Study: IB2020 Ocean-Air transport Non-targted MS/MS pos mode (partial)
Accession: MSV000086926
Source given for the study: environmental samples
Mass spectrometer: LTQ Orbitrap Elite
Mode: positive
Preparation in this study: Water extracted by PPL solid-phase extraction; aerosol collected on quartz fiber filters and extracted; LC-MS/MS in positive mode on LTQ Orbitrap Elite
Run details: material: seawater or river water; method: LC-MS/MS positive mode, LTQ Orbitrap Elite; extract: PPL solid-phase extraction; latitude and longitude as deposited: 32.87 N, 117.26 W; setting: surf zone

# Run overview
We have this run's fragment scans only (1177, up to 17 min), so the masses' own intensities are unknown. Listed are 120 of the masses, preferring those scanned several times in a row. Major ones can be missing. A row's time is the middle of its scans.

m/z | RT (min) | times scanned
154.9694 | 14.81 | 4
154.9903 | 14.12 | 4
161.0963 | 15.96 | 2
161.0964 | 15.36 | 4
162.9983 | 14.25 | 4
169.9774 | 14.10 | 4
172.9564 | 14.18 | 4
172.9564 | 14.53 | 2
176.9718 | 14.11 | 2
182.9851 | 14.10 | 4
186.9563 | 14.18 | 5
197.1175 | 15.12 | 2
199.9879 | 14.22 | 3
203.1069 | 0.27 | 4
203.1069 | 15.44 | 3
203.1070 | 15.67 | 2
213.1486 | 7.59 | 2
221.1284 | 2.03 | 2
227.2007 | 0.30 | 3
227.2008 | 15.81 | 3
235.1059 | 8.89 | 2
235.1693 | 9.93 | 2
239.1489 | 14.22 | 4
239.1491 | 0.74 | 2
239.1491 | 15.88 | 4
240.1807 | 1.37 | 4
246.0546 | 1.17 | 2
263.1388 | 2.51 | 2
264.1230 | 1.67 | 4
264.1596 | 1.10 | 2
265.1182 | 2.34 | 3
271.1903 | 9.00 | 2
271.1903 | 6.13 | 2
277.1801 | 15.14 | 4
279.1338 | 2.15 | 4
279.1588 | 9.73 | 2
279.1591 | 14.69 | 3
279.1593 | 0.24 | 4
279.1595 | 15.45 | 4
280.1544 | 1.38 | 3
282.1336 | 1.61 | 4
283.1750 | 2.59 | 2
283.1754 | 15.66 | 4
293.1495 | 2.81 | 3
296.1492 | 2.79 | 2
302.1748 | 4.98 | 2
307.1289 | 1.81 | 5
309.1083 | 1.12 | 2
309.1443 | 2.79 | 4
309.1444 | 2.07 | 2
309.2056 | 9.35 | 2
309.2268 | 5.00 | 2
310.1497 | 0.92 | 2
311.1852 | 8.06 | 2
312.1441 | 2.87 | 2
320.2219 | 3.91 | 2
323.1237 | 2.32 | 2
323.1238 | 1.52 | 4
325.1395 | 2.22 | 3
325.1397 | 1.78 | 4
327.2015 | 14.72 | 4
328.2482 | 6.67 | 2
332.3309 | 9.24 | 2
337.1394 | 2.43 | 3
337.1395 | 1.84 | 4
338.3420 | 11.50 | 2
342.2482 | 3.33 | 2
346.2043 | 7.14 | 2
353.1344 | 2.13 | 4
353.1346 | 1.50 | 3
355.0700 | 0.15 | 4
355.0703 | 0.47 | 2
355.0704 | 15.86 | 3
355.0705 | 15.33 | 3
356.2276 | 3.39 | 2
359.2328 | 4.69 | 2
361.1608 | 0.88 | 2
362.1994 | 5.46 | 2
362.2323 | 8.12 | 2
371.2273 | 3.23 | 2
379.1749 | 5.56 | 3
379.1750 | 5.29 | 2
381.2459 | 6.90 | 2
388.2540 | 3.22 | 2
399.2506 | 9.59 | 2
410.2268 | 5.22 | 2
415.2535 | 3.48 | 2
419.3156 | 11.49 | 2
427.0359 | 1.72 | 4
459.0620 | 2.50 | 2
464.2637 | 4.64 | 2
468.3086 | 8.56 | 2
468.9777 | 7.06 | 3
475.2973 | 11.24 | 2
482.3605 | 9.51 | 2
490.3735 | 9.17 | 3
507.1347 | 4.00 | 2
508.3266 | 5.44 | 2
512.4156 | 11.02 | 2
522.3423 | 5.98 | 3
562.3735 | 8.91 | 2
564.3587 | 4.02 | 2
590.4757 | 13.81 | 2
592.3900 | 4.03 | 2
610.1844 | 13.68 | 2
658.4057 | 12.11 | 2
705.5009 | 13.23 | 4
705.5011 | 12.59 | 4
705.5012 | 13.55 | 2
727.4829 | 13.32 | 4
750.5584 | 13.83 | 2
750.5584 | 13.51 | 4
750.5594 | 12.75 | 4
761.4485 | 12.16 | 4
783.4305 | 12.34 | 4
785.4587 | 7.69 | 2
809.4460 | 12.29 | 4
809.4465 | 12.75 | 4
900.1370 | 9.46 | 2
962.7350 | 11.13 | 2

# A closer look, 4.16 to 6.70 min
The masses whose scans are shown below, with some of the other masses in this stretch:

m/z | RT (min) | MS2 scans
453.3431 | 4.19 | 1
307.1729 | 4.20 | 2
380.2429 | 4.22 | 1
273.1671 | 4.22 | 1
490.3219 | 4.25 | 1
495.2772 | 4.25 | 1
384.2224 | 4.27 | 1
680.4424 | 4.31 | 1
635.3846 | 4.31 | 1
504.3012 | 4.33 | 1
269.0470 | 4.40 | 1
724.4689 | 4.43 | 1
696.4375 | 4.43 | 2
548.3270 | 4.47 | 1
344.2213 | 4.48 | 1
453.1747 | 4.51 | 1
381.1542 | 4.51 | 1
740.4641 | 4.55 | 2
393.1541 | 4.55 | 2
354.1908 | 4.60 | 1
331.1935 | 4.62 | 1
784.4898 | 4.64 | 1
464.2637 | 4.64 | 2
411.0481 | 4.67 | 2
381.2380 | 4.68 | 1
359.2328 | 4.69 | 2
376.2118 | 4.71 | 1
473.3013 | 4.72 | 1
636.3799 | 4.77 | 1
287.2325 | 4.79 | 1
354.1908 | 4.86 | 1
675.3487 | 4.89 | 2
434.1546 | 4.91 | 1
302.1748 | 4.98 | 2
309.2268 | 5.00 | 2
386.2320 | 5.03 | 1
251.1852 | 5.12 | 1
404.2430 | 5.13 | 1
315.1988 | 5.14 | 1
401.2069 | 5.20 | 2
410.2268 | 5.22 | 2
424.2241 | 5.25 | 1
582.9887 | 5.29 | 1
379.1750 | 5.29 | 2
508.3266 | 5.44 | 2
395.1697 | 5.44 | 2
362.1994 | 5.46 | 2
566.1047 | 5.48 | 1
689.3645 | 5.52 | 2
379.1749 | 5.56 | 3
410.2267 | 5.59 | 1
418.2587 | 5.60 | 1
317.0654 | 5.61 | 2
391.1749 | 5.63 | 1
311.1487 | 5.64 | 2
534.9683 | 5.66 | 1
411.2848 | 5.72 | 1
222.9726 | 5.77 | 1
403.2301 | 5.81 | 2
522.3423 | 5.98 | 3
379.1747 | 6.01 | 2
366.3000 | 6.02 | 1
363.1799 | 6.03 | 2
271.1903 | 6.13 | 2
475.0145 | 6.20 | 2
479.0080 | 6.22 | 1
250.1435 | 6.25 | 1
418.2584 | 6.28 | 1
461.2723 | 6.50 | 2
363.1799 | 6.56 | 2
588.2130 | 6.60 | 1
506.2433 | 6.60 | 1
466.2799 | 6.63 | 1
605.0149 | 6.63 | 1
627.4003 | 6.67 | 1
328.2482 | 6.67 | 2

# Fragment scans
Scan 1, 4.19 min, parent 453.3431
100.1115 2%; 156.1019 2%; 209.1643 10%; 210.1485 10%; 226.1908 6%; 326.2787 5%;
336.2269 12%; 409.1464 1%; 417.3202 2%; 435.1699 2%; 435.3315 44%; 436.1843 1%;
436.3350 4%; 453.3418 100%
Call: [M+H]+ of C24H44N4O4; best candidate, uncertain: O=C1CCCCC(=O)NCCCCCCNC(=O)CCCCC(=O)NCCCCCCN1. Likely class: Lactams.
Assigned peaks:
453.3418 C24H45N4O4+ (precursor)
435.3315 C24H43N4O3+
417.3202 C24H41N4O2+
336.2269 C18H30N3O3+
326.2787 C18H36N3O2+
226.1908 C12H24N3O+
210.1485 C12H20NO2+
209.1643 C12H21N2O+
100.1115 C6H14N+
Chance of each structure for C24H44N4O4 [M+H]+:
O=C1CCCCC(=O)NCCCCCCNC(=O)CCCCC(=O)NCCCCCCN1: 0.62
O=C1CCCCCNC(=O)CCCCCNC(=O)CCCCCNC(=O)CCCCCN1: 0.08
not listed: 0.30

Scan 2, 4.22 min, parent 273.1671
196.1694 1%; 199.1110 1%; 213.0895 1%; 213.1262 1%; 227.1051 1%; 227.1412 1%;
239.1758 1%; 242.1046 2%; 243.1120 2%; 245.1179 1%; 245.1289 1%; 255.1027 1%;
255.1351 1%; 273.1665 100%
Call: Composition C12H26NaO5+; not identified further. Another ion of the same compound would help confirm this.

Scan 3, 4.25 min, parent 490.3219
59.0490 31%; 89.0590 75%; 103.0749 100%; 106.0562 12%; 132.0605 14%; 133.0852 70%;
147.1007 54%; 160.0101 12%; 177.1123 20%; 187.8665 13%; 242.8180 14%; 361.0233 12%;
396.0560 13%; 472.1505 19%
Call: Likely COCCOCCOCCOCCOCCOCCOCCOCCOCCOCCO (C21H44O11, [M+NH4]+). Likely class: Organooxygen compounds.
Assigned peaks:
177.1123 C8H17O4+
147.1007 C7H15O3+ (*CCOCCOCCOC)
133.0852 C6H13O3+
103.0749 C5H11O2+ (*CCOCCOC)
89.0590 C4H9O2+
59.0490 C3H7O+
Chance of each structure for C21H44O11 [M+NH4]+:
COCCOCCOCCOCCOCCOCCOCCOCCOCCOCCO: 0.71
not listed: 0.29

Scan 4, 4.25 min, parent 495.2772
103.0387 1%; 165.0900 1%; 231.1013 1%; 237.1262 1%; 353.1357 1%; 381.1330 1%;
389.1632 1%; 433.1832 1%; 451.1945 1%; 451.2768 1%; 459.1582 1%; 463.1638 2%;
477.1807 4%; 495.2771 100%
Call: Appears at about the same time as scan 3, and the two masses fit one molecule, C21H44O11, as [M+NH4]+ there and [M+Na]+ here. The ion is then C21H44NaO11+.

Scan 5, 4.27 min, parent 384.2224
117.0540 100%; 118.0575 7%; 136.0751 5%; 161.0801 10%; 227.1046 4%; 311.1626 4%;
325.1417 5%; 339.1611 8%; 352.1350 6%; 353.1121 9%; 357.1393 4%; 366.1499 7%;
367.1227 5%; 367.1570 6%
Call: Tentative formulas, best first: C16H34NO9+, score 0.09. Low-mass fragments fit 161.0801 C7H13O4+, 136.0751 C8H10NO+, 117.0540 C5H9O3+.

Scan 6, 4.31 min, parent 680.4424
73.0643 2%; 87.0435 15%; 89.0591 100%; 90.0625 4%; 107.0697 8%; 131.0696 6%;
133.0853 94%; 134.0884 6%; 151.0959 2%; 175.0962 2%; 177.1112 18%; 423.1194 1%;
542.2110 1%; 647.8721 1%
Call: Ion C30H66NO15+, likely [M+NH4]+ of C30H62O15; structure open. Likely class: Organooxygen compounds.
Assigned peaks:
177.1112 C8H17O4+
133.0853 C6H13O3+
131.0696 C6H11O3+
107.0697 C4H11O3+
89.0591 C4H9O2+
87.0435 C4H7O2+
Chance of each structure for C30H62O15 [M+NH4]+:
CCOCCOCCOCCOCCOCCOCCOCCOCCOCCOCCOCCOCCOCCOCCO: 0.43
OCCOCCOCCOCCOCCOCCOCCCCOCCOCCOCCOCCOCCOCCOCCO: 0.17
not listed: 0.40

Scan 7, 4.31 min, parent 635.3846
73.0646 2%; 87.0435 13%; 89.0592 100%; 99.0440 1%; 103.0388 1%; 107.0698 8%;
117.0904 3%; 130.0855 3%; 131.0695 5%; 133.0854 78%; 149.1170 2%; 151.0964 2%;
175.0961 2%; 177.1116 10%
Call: Likely HO-PEG14-OH, OCCOCCOCCOCCOCCOCCOCCOCCOCCOCCOCCOCCOCCOCCO (C28H58O15, [M+H]+). Likely class: Organooxygen compounds.
Assigned peaks:
177.1116 C8H17O4+ (*CCOCCOCCOCCO)
133.0854 C6H13O3+ (*CCOCCOCCO)
131.0695 C6H11O3+
107.0698 C4H11O3+ (*OCCOCCO)
89.0592 C4H9O2+ (*CCOCCO)
87.0435 C4H7O2+
Chance of each structure for C28H58O15 [M+H]+:
HO-PEG14-OH, OCCOCCOCCOCCOCCOCCOCCOCCOCCOCCOCCOCCOCCOCCO: 0.83
not listed: 0.17

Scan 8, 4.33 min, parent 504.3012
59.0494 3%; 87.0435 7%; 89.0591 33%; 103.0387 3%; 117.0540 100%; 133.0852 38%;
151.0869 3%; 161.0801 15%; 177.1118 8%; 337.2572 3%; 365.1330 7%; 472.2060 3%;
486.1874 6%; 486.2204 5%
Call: Likely COC(=O)COCCOCCOCCOCCOCCOCCOCCOCCOCCO (C21H42O12, [M+NH4]+).
Assigned peaks:
177.1118 C8H17O4+ (*CCOCCOCCOCCO)
161.0801 C7H13O4+
133.0852 C6H13O3+ (*CCOCCOCCO)
117.0540 C5H9O3+
89.0591 C4H9O2+ (*CCOCCO)
87.0435 C4H7O2+
Chance of each structure for C21H42O12 [M+NH4]+:
COC(=O)COCCOCCOCCOCCOCCOCCOCCOCCOCCO: 0.77
not listed: 0.23

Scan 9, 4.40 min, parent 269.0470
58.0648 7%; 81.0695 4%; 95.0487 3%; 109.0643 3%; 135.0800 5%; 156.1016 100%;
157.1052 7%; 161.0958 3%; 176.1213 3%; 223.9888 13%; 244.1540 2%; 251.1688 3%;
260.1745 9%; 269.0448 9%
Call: Neutral losses: C2H7N to 223.9888. Low-mass fragments fit 135.0800 C9H11O+, 58.0648 C3H8N+.

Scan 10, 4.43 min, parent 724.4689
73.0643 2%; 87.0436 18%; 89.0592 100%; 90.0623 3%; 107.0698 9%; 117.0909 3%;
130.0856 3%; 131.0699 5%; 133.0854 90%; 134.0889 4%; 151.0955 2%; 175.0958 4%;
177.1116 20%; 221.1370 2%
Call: Tentative composition C32H70NO16+.
Assigned peaks:
177.1116 C8H17O4+
133.0854 C6H13O3+
131.0699 C6H11O3+
107.0698 C4H11O3+
89.0592 C4H9O2+
87.0436 C4H7O2+
Chance of each structure for C32H66O16 [M+NH4]+:
OCCOCCOCCOCCOCCOCCOCCOCCCCOCCOCCOCCOCCOCCOCCOCCO (in silico): 0.11
CCOCCOCCOCCOCCOCCOCCOCCOCCOCCOCCOCCOCCOCCOCCOCCO: 0.04
not listed: 0.85

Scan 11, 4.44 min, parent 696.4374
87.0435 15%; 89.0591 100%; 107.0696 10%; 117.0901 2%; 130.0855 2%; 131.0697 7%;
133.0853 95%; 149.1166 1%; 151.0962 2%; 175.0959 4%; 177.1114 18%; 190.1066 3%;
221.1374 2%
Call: Likely HO-PEG15-OH, OCCOCCOCCOCCOCCOCCOCCOCCOCCOCCOCCOCCOCCOCCOCCO (C30H62O16, [M+NH4]+). Likely class: Organooxygen compounds.
Assigned peaks:
177.1114 C8H17O4+ (*CCOCCOCCOCCO)
175.0959 C8H15O4+
133.0853 C6H13O3+ (*CCOCCOCCO)
131.0697 C6H11O3+
107.0696 C4H11O3+ (*OCCOCCO)
89.0591 C4H9O2+ (*CCOCCO)
87.0435 C4H7O2+
Chance of each structure for C30H62O16 [M+NH4]+:
HO-PEG15-OH, OCCOCCOCCOCCOCCOCCOCCOCCOCCOCCOCCOCCOCCOCCOCCO: 0.89
not listed: 0.11

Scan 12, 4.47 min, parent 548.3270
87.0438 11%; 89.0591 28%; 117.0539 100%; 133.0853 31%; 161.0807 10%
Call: Likely COC(=O)COCCOCCOCCOCCOCCOCCOCCOCCOCCOCCO (C23H46O13, [M+NH4]+). Likely class: Carboxylic acids and derivatives.
Assigned peaks:
161.0807 C7H13O4+
133.0853 C6H13O3+ (*CCOCCOCCO)
117.0539 C5H9O3+
89.0591 C4H9O2+ (*CCOCCO)
87.0438 C4H7O2+
Chance of each structure for C23H46O13 [M+NH4]+:
COC(=O)COCCOCCOCCOCCOCCOCCOCCOCCOCCOCCO: 0.73
O=C(O)CCOCCOCCOCCOCCOCCOCCOCCOCCOCCOCCO: 0.04
not listed: 0.23

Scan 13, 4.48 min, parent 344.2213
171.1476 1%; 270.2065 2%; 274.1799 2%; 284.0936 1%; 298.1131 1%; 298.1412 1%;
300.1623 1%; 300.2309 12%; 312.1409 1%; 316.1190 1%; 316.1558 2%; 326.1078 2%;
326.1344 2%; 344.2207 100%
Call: Tentative composition C21H30NO3+. A better scan would help confirm this.

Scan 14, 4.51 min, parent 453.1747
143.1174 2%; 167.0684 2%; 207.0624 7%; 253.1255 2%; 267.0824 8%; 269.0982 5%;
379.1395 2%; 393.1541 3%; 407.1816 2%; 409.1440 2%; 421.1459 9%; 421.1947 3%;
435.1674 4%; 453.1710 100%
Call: Tentative composition C21H26N4NaO6+.
Assigned peaks:
453.1710 C21H26N4NaO6+ (precursor)
421.1459 C20H22N4NaO5+
393.1541 C21H21N4O4+
379.1395 C20H19N4O4+
269.0982 C11H18NaO6+
267.0824 C11H16NaO6+
253.1255 C9H18N4NaO3+
167.0684 C7H9N3O2+•
143.1174 C7H15N2O+

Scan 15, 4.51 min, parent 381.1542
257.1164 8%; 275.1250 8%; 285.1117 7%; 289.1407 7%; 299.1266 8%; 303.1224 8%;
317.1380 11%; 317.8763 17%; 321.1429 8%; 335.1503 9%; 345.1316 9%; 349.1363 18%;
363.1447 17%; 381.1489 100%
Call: Neutral losses: 2 H2O to 345.1316, CH2O2 + H2O to 317.1380.

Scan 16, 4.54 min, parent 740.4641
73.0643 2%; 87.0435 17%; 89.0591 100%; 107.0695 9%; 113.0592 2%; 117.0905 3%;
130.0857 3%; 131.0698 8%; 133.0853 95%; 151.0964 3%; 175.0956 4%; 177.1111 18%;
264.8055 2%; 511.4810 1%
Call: Likely HO-PEG16-OH, OCCOCCOCCOCCOCCOCCOCCOCCOCCOCCOCCOCCOCCOCCOCCOCCO (C32H66O17, [M+NH4]+). Likely class: Organooxygen compounds.
Assigned peaks:
177.1111 C8H17O4+ (*CCOCCOCCOCCO)
133.0853 C6H13O3+ (*CCOCCOCCO)
131.0698 C6H11O3+
107.0695 C4H11O3+ (*OCCOCCO)
89.0591 C4H9O2+ (*CCOCCO)
87.0435 C4H7O2+
Chance of each structure for C32H66O17 [M+NH4]+:
HO-PEG16-OH, OCCOCCOCCOCCOCCOCCOCCOCCOCCOCCOCCOCCOCCOCCOCCOCCO: 0.83
not listed: 0.17

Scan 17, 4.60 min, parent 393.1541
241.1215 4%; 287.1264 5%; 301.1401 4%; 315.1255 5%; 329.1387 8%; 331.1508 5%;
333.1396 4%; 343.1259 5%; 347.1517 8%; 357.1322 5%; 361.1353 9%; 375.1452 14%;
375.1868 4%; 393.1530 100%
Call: Composition C20H25O8+; not identified further. A better scan would help confirm this.

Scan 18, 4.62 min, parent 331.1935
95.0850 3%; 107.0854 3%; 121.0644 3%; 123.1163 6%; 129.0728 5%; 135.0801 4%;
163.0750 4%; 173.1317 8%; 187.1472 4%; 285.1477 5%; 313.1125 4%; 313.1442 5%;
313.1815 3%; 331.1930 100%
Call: Neutral losses: H2O to 313.1815. Low-mass fragments fit 173.1317 C13H17+, 123.1163 C9H15+, 121.0644 C8H9O+, 107.0854 C8H11+, 95.0850 C7H11+.

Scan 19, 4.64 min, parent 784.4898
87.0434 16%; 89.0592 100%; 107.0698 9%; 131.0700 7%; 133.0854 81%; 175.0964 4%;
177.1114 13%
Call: Likely HO-PEG17-OH, OCCOCCOCCOCCOCCOCCOCCOCCOCCOCCOCCOCCOCCOCCOCCOCCOCCO (C34H70O18, [M+NH4]+).
Assigned peaks:
177.1114 C8H17O4+ (*CCOCCOCCOCCO)
133.0854 C6H13O3+ (*CCOCCOCCO)
131.0700 C6H11O3+
107.0698 C4H11O3+ (*OCCOCCO)
89.0592 C4H9O2+ (*CCOCCO)
87.0434 C4H7O2+
Chance of each structure for C34H70O18 [M+NH4]+:
HO-PEG17-OH, OCCOCCOCCOCCOCCOCCOCCOCCOCCOCCOCCOCCOCCOCCOCCOCCOCCO: 0.87
not listed: 0.13

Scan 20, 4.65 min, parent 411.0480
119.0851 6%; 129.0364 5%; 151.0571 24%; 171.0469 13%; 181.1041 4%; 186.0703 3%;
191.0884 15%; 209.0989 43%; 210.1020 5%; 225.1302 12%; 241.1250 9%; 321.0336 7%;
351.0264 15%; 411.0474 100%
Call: Tentative formulas, best first: C16H20BrN4O2S+, score 0.24. Neutral losses: C2H4O2 to 351.0264. Low-mass fragments fit 119.0851 C9H11+.

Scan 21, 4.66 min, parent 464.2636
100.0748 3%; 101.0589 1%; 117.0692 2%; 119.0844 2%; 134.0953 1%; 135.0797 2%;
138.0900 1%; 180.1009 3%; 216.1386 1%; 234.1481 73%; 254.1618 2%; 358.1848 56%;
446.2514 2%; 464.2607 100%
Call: Tentative composition C25H38NO7+.
Assigned peaks:
464.2607 C25H38NO7+ (precursor)
358.1848 C17H28NO7+
234.1481 C14H20NO2+
100.0748 C5H10NO+

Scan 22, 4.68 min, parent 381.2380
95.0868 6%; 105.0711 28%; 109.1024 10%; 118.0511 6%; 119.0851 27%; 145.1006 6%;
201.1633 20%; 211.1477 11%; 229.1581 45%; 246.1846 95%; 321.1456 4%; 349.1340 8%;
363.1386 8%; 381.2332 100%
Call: Low-mass fragments fit 145.1006 C11H13+, 119.0851 C9H11+.

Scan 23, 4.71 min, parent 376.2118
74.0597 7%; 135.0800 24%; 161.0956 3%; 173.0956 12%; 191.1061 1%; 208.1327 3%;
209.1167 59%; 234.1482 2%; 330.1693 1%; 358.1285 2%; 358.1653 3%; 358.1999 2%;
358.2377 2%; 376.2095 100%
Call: Ion C21H30NO5+, likely [M+H]+ of C21H29NO5; structure open.
Assigned peaks:
376.2095 C21H30NO5+ (precursor)
209.1167 C12H17O3+
208.1327 C12H18NO2+
173.0956 C12H13O+
161.0956 C11H13O+
135.0800 C9H11O+
74.0597 C3H8NO+
Chance of each structure for C21H29NO5 [M+H]+:
CC(C)(c1ccc(OCC(O)CN)cc1)c1ccc(OCC(O)CO)cc1: 0.34
not listed: 0.66

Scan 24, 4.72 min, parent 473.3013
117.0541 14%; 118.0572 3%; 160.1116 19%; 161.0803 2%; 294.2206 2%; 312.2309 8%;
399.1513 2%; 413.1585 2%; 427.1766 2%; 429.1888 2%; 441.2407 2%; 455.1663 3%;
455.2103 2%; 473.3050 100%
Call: Tentative formulas, best first: C27H41N2O5+, score 0.32. Low-mass fragments fit 161.0803 C7H13O4+, 160.1116 C11H14N+, 117.0541 C5H9O3+.

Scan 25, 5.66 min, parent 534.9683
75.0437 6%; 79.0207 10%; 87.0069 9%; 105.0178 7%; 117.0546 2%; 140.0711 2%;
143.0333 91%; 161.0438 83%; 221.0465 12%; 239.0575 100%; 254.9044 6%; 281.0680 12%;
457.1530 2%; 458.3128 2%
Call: Low-mass fragments fit 161.0438 C6H9O5+, 143.0333 C6H7O4+, 105.0178 C3H5O4+, 87.0069 C3H3O3+, 75.0437 C3H7O2+.

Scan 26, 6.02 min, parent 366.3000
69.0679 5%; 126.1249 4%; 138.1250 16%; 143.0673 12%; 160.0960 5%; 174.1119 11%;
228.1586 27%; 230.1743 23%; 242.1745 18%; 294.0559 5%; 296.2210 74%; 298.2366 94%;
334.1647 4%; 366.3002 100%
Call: Composition C22H40NO3+; not identified further.
Assigned peaks:
366.3002 C22H40NO3+ (precursor)
298.2366 C17H32NO3+
296.2210 C17H30NO3+
242.1745 C13H24NO3+
230.1743 C12H24NO3+
228.1586 C12H22NO3+
174.1119 C8H16NO3+
160.0960 C7H14NO3+

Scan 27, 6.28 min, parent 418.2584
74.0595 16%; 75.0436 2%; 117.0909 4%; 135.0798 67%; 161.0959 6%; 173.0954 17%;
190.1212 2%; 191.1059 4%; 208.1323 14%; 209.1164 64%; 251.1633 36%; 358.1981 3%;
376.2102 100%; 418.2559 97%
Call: Ion C24H36NO5+, likely [M+H]+ of C24H35NO5; structure open. Likely class: Benzene and substituted derivatives.
Assigned peaks:
418.2559 C24H36NO5+ (precursor)
376.2102 C21H30NO5+
251.1633 C15H23O3+
209.1164 C12H17O3+
208.1323 C12H18NO2+
173.0954 C12H13O+
161.0959 C11H13O+
135.0798 C9H11O+
117.0909 C6H13O2+
74.0595 C3H8NO+
Chance of each structure for C24H35NO5 [M+H]+:
CC(C)OCC(O)COc1ccc(C(C)(C)c2ccc(OCC(O)CN)cc2)cc1 (in silico): 0.14
not listed: 0.86

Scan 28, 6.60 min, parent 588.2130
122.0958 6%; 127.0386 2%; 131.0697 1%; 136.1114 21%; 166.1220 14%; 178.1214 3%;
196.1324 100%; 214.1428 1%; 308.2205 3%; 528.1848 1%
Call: The ion is best explained as C22H38NO17+.
Assigned peaks:
196.1324 C11H18NO2+
166.1220 C10H16NO+
136.1114 C9H14N+
122.0958 C8H12N+

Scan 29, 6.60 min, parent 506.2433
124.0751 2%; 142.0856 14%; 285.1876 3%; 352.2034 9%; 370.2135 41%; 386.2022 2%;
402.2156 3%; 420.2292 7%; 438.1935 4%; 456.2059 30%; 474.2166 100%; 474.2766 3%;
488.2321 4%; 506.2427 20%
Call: Tentative formulas, best first: C23H42NO7P2+, score 0.79. Top candidate: [M+H]+ of C23H41NO7P2. If C23H42NO7P2+: fragment formulas: 474.2166 C22H38NO6P2+, 456.2059 C22H36NO5P2+, 438.1935 C22H34NO4P2+, 420.2292 C23H35NO4P+, 370.2135 C19H33NO4P+, 352.2034 C19H31NO3P+, 142.0856 C7H12NO2+.

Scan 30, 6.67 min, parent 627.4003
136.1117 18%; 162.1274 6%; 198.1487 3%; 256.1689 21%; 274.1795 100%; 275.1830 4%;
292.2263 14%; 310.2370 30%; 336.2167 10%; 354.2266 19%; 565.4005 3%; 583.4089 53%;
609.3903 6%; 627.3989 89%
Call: Ion C36H55N2O7+, likely [M+H]+ of C36H54N2O7; structure open.
Assigned peaks:
627.3989 C36H55N2O7+ (precursor)
583.4089 C35H55N2O5+
354.2266 C19H32NO5+
336.2167 C19H30NO4+
310.2370 C18H32NO3+
292.2263 C18H30NO2+
274.1795 C17H24NO2+
256.1689 C17H22NO+
162.1274 C11H16N+
136.1117 C9H14N+

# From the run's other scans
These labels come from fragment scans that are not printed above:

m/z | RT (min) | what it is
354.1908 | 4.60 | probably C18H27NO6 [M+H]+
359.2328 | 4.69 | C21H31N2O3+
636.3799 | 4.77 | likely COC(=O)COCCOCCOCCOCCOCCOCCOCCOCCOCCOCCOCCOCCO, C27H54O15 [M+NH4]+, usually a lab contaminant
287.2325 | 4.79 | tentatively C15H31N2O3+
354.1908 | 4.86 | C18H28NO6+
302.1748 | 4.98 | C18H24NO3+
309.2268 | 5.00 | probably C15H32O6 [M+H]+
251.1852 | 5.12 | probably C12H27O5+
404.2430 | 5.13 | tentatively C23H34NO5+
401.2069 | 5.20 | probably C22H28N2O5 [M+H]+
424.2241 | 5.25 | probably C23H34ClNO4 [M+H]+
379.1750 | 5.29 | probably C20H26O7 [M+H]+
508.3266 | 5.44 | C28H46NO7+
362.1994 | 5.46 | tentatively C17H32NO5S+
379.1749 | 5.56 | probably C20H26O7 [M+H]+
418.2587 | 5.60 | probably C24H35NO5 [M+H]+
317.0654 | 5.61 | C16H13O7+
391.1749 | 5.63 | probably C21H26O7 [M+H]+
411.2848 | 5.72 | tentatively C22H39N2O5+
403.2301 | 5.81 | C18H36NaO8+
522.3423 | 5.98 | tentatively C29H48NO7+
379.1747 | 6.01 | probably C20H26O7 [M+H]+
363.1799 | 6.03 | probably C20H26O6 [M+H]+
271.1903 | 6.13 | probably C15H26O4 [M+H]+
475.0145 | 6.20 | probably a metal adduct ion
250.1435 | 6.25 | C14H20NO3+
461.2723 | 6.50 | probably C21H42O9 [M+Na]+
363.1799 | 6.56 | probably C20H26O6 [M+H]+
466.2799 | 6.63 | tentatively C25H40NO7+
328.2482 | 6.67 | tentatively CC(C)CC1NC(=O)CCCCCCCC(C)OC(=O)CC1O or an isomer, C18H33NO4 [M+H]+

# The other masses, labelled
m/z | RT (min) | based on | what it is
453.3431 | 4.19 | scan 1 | tentatively O=C1CCCCC(=O)NCCCCCCNC(=O)CCCCC(=O)NCCCCCCN1, C24H44N4O4 [M+H]+, usually a lab contaminant
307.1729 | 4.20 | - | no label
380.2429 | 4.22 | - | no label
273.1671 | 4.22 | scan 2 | probably C12H26NaO5+
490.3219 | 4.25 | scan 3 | likely COCCOCCOCCOCCOCCOCCOCCOCCOCCOCCO, C21H44O11 [M+NH4]+, usually a lab contaminant
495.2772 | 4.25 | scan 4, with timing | probably [M+Na]+ of the molecule that gives 490.3219 (likely COCCOCCOCCOCCOCCOCCOCCOCCOCCOCCO), usually a lab contaminant
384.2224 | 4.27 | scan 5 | no label
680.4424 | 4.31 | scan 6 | probably C30H62O15 [M+NH4]+
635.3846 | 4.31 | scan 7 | likely HO-PEG14-OH, C28H58O15 [M+H]+, usually a lab contaminant
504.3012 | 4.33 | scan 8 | likely COC(=O)COCCOCCOCCOCCOCCOCCOCCOCCOCCO, C21H42O12 [M+NH4]+, usually a lab contaminant
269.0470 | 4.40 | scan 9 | no label
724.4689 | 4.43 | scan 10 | tentatively C32H70NO16+
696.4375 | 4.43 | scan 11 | likely HO-PEG15-OH, C30H62O16 [M+NH4]+, usually a lab contaminant
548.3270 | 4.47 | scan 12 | likely COC(=O)COCCOCCOCCOCCOCCOCCOCCOCCOCCOCCO, C23H46O13 [M+NH4]+, usually a lab contaminant
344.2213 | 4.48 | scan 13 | tentatively C21H30NO3+
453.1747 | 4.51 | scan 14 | tentatively C21H26N4NaO6+
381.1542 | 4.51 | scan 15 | no label
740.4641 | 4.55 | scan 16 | likely HO-PEG16-OH, C32H66O17 [M+NH4]+, usually a lab contaminant
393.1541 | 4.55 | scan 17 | probably C20H25O8+
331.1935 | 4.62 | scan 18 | no label
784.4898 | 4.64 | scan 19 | likely HO-PEG17-OH, C34H70O18 [M+NH4]+, usually a lab contaminant
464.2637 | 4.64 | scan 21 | tentatively C25H38NO7+
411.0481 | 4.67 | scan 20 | no label
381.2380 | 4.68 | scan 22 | no label
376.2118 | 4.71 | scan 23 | probably C21H29NO5 [M+H]+
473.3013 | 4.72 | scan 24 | no label
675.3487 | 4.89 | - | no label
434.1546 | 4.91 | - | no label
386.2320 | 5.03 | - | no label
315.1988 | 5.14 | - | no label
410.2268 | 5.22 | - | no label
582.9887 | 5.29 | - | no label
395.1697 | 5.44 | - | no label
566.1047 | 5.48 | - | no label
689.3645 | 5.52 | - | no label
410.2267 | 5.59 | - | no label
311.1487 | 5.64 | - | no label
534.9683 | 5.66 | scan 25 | no label
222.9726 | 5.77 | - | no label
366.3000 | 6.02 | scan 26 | C22H40NO3+
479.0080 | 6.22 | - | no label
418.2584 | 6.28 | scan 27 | probably C24H35NO5 [M+H]+
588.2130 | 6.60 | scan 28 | C22H38NO17+
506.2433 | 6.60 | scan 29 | no label
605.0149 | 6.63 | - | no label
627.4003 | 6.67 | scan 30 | probably C36H54N2O7 [M+H]+

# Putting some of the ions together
- At 4.25 min, 2 masses probably come from one molecule, likely COCCOCCOCCOCCOCCOCCOCCOCCOCCOCCO (C21H44O11), usually a lab contaminant: 490.3219 [M+NH4]+ and 495.2772 [M+Na]+.